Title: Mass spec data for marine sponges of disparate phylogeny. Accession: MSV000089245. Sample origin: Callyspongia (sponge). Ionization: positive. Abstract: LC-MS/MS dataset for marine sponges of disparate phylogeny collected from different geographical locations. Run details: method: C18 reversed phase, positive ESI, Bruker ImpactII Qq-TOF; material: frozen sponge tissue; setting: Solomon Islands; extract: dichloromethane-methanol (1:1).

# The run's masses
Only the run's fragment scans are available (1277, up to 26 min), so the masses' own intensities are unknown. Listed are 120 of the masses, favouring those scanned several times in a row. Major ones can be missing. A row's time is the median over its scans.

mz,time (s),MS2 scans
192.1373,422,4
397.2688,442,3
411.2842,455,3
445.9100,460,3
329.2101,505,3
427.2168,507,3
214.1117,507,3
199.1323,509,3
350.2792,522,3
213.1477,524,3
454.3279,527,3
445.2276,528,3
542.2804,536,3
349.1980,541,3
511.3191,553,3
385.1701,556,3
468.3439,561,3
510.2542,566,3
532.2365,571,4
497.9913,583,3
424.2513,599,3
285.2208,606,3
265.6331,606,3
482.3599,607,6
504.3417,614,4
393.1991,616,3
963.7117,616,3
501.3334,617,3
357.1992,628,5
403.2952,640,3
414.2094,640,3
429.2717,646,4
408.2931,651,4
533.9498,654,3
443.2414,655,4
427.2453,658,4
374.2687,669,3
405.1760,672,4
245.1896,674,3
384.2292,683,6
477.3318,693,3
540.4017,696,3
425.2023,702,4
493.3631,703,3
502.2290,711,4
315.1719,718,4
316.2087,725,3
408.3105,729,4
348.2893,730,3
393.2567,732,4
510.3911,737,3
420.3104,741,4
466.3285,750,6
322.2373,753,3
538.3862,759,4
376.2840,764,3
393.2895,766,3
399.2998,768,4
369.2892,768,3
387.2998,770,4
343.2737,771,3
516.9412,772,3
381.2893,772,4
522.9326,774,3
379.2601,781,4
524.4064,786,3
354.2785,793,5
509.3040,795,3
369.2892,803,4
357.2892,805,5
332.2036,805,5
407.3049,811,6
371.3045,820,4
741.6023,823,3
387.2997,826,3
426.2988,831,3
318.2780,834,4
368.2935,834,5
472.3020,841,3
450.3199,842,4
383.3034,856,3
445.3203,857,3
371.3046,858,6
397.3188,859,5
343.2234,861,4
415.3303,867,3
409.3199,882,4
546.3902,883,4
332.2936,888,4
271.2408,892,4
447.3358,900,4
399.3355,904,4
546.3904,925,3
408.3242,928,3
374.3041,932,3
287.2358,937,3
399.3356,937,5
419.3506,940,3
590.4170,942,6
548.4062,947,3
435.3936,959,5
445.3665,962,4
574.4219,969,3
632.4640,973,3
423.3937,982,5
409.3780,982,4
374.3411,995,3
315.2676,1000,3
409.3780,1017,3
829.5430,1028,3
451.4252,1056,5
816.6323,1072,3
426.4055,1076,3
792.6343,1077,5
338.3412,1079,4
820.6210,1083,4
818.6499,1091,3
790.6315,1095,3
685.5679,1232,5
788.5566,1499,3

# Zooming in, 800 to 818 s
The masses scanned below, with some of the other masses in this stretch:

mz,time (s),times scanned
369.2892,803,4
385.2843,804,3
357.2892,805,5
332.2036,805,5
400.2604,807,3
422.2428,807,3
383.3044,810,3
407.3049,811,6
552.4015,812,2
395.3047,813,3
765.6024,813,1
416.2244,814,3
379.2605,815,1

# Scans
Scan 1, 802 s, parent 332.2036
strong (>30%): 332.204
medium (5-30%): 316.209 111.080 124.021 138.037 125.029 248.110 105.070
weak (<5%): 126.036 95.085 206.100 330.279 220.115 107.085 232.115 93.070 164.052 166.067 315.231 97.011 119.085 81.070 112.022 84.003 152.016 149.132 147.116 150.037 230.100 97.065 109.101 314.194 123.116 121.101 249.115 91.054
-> Best ion formula, uncertain: C20H30NOS+.
Peaks:
- m/z 332.204 precursor
- m/z 314.194 C20H28NS+ loss of H2O
- m/z 248.110 C14H18NOS+ loss of C6H12
- m/z 232.115 C14H18NS+ loss of C6H12O
- m/z 230.100 C14H16NS+ loss of C6H14O
- m/z 220.115 C13H18NS+ loss of C7H12O
- m/z 206.100 C12H16NS+ loss of C8H14O
- m/z 166.067 C9H12NS+ loss of C11H18O
- m/z 164.052 C9H10NS+ loss of C11H20O
- m/z 152.016 C7H6NOS+ loss of C13H24
- m/z 150.037 C8H8NS+ loss of C12H22O
- m/z 149.132 C11H17+ loss of C9H13NOS
- m/z 147.116 C11H15+ loss of C9H15NOS
- m/z 138.037 C7H8NS+ loss of C13H22O
- m/z 126.036 C6H8NS+
- m/z 125.029 C6H7NS+•
- m/z 124.021 C6H6NS+
- m/z 123.116 C9H15+
- m/z 121.101 C9H13+
- m/z 119.085 C9H11+
- m/z 112.022 C5H6NS+
- m/z 111.080 C7H11O+
- m/z 109.101 C8H13+
- m/z 107.085 C8H11+
- m/z 105.070 C8H9+
- m/z 97.065 C6H9O+
- m/z 97.011 C5H5S+
- m/z 95.085 C7H11+
- m/z 93.070 C7H9+
- m/z 91.054 C7H7+
- m/z 81.070 C6H9+

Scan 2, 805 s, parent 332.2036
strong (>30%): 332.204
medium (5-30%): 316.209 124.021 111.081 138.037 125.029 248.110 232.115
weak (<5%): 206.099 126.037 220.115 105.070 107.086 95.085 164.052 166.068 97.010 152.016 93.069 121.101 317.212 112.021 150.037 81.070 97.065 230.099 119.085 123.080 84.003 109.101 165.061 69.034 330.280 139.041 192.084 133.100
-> Best ion formula, uncertain: C20H30NOS+.
Peaks:
- m/z 332.204 precursor
- m/z 248.110 C14H18NOS+ loss of C6H12
- m/z 232.115 C14H18NS+ loss of C6H12O
- m/z 230.099 C14H16NS+ loss of C6H14O
- m/z 220.115 C13H18NS+ loss of C7H12O
- m/z 206.099 C12H16NS+ loss of C8H14O
- m/z 192.084 C11H14NS+ loss of C9H16O
- m/z 166.068 C9H12NS+ loss of C11H18O
- m/z 164.052 C9H10NS+ loss of C11H20O
- m/z 152.016 C7H6NOS+ loss of C13H24
- m/z 150.037 C8H8NS+ loss of C12H22O
- m/z 138.037 C7H8NS+ loss of C13H22O
- m/z 133.100 C10H13+ loss of C10H17NOS
- m/z 126.037 C6H8NS+
- m/z 125.029 C6H7NS+•
- m/z 124.021 C6H6NS+
- m/z 123.080 C8H11O+
- m/z 121.101 C9H13+
- m/z 119.085 C9H11+
- m/z 112.021 C5H6NS+
- m/z 111.081 C7H11O+
- m/z 109.101 C8H13+
- m/z 107.086 C8H11+
- m/z 105.070 C8H9+
- m/z 97.065 C6H9O+
- m/z 97.010 C5H5S+
- m/z 95.085 C7H11+
- m/z 93.069 C7H9+
- m/z 81.070 C6H9+
- m/z 69.034 C4H5O+

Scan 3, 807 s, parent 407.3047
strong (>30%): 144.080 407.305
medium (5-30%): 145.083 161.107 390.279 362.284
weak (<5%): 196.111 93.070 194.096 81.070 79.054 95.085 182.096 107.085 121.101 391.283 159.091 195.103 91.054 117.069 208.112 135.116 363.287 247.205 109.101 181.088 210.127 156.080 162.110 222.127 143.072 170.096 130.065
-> C27H39N2O+; most likely C27H38N2O as [M+H]+. No structure assigned.
Peaks:
- m/z 407.305 precursor
- m/z 390.279 C27H36NO+ loss of NH3
- m/z 362.284 C26H36N+ loss of CH3NO
- m/z 196.111 C14H14N+
- m/z 161.107 C10H13N2+
- m/z 144.080 C10H10N+

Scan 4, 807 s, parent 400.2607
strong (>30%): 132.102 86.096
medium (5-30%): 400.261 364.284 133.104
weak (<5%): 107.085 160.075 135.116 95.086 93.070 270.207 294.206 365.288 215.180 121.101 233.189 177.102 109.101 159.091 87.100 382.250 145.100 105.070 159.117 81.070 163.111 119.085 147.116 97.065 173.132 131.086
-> Best ion formula, uncertain: C26H35NNaO+. Another ion of the same compound would help confirm this. Much of the strong signal is not assigned to this ion.

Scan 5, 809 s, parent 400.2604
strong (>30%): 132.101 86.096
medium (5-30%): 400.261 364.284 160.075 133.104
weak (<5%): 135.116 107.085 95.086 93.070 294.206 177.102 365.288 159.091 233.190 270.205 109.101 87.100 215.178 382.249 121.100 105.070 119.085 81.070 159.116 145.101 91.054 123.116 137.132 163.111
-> Best ion formula, uncertain: C26H35NNaO+. Another ion of the same compound would help confirm this. Much of the strong signal is not assigned to this ion.

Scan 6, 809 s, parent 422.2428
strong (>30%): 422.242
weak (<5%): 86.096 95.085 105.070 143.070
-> Best ion formula, uncertain: C25H32N3O3+.
Peaks:
- m/z 422.242 precursor
- m/z 143.070 C7H11O3+
- m/z 105.070 C8H9+
- m/z 95.085 C7H11+
- m/z 86.096 C5H12N+

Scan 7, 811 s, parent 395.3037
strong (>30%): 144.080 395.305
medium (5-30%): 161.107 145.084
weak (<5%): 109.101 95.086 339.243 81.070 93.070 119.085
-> C26H39N2O+; most likely C26H38N2O as [M+H]+. No structure assigned. Likely class: Indoles and derivatives.
Peaks:
- m/z 395.305 precursor
- m/z 161.107 C10H13N2+
- m/z 144.080 C10H10N+

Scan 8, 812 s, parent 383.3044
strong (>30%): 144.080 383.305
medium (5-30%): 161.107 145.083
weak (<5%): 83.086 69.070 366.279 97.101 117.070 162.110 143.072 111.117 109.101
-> Composition C25H39N2O+; not identified further.
Peaks:
- m/z 383.305 precursor
- m/z 161.107 C10H13N2+
- m/z 144.080 C10H10N+

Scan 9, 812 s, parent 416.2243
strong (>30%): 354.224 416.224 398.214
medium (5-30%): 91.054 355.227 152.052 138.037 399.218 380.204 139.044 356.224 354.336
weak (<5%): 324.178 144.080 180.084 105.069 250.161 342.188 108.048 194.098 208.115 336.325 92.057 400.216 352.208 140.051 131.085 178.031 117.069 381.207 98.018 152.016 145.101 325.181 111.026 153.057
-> C24H34NO3S+; most likely C24H33NO3S as [M+H]+. No structure assigned.
Peaks:
- m/z 416.224 precursor
- m/z 398.214 C24H32NO2S+ loss of H2O
- m/z 380.204 C24H30NOS+ loss of 2 H2O
- m/z 354.224 C23H32NS+ loss of CH2O3
- m/z 324.178 C21H26NS+ loss of C3H8O3
- m/z 180.084 C10H14NS+
- m/z 152.052 C8H10NS+
- m/z 144.080 C10H10N+
- m/z 138.037 C7H8NS+
- m/z 91.054 C7H7+

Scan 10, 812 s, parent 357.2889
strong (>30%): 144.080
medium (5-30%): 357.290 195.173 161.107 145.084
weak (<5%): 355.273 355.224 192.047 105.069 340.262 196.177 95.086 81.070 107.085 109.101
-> [M+H]+ of C23H36N2O; a weak lead is tryptamine-C13:0, CCCCCCCCCCCCC(=O)NCCc1c[nH]c2ccccc12 or something close to it. Likely class: Indoles and derivatives.
Peaks:
- m/z 357.290 precursor
- m/z 195.173 C13H23O+ loss of C10H14N2
- m/z 161.107 C10H13N2+ loss of C13H24O
- m/z 144.080 C10H10N+

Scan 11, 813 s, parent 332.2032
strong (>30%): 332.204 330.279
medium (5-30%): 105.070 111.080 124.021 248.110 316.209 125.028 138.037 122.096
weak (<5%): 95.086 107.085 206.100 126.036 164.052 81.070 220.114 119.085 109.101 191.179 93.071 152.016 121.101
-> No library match. No confident formula. Small ions: 122.096 C8H12N+, 121.101 C9H13+, 119.085 C9H11+, 111.080 C7H11O+, 109.101 C8H13+, 107.085 C8H11+, 105.070 C8H9+, 95.086 C7H11+, 81.070 C6H9+.

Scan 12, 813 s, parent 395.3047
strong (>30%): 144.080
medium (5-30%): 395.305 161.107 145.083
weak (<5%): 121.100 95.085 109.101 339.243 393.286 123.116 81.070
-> C26H39N2O+; most likely C26H38N2O as [M+H]+. No structure assigned.
Peaks:
- m/z 395.305 precursor
- m/z 161.107 C10H13N2+
- m/z 144.080 C10H10N+

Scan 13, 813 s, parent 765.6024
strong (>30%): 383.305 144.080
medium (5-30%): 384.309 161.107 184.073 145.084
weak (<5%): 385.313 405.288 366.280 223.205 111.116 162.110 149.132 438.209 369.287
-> C50H77N4O2+; most likely C25H38N2O as [2M+H]+. No structure assigned. Another ion of the same compound would help confirm this.
Peaks:
- m/z 383.305 C25H39N2O+
- m/z 161.107 C10H13N2+
- m/z 144.080 C10H10N+

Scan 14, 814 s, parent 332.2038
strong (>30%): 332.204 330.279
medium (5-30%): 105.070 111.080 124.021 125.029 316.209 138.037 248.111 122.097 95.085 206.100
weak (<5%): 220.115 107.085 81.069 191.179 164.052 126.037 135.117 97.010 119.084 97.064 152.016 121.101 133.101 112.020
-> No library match. No confident formula. Small ions: 135.117 C10H15+, 133.101 C10H13+, 122.097 C8H12N+, 121.101 C9H13+, 119.084 C9H11+, 107.085 C8H11+, 105.070 C8H9+, 95.085 C7H11+, 81.069 C6H9+.

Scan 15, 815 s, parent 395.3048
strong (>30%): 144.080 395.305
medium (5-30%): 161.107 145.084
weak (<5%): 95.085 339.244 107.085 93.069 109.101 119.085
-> C26H39N2O+; most likely C26H38N2O as [M+H]+. No structure assigned. Likely class: Indoles and derivatives.
Peaks:
- m/z 395.305 precursor
- m/z 161.107 C10H13N2+
- m/z 144.080 C10H10N+

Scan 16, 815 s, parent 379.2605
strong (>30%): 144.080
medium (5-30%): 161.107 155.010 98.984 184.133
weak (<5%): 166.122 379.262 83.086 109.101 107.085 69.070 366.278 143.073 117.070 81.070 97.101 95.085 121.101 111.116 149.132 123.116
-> Composition C19H40O5P+; not identified further. This scan alone may not settle the call. Much of the strong signal is not assigned to this ion.

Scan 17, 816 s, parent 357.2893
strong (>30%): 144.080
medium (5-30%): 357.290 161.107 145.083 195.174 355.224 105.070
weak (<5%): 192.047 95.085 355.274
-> [M+H]+ of C23H36N2O; a weak lead is tryptamine-C13:0, CCCCCCCCCCCCC(=O)NCCc1c[nH]c2ccccc12 or something close to it.
Peaks:
- m/z 357.290 precursor
- m/z 195.174 C13H23O+ loss of C10H14N2
- m/z 161.107 C10H13N2+ loss of C13H24O
- m/z 144.080 C10H10N+
- m/z 105.070 C8H9+

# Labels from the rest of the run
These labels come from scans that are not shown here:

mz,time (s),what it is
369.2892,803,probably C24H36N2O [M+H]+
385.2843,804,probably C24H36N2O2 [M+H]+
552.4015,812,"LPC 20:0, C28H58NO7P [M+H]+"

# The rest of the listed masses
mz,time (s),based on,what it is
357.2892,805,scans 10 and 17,"tentatively tryptamine-C13:0 or an isomer, C23H36N2O [M+H]+"
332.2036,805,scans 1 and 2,tentatively C20H30NOS+
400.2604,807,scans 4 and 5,tentatively C26H35NNaO+ (the spectrum may be mixed)
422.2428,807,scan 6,tentatively C25H32N3O3+
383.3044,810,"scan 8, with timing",probably [M+H]+ of the molecule that gives 765.6024 (C25H38N2O)
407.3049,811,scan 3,probably C27H38N2O [M+H]+
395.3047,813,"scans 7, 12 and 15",probably C26H38N2O [M+H]+
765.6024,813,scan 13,probably C25H38N2O [2M+H]+
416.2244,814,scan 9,probably C24H33NO3S [M+H]+
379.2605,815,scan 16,probably C19H40O5P+ (the spectrum may be mixed)

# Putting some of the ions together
- At 813 s, 2 masses probably come from one molecule, C25H38N2O: 765.6024 [2M+H]+ and 383.3044 [M+H]+.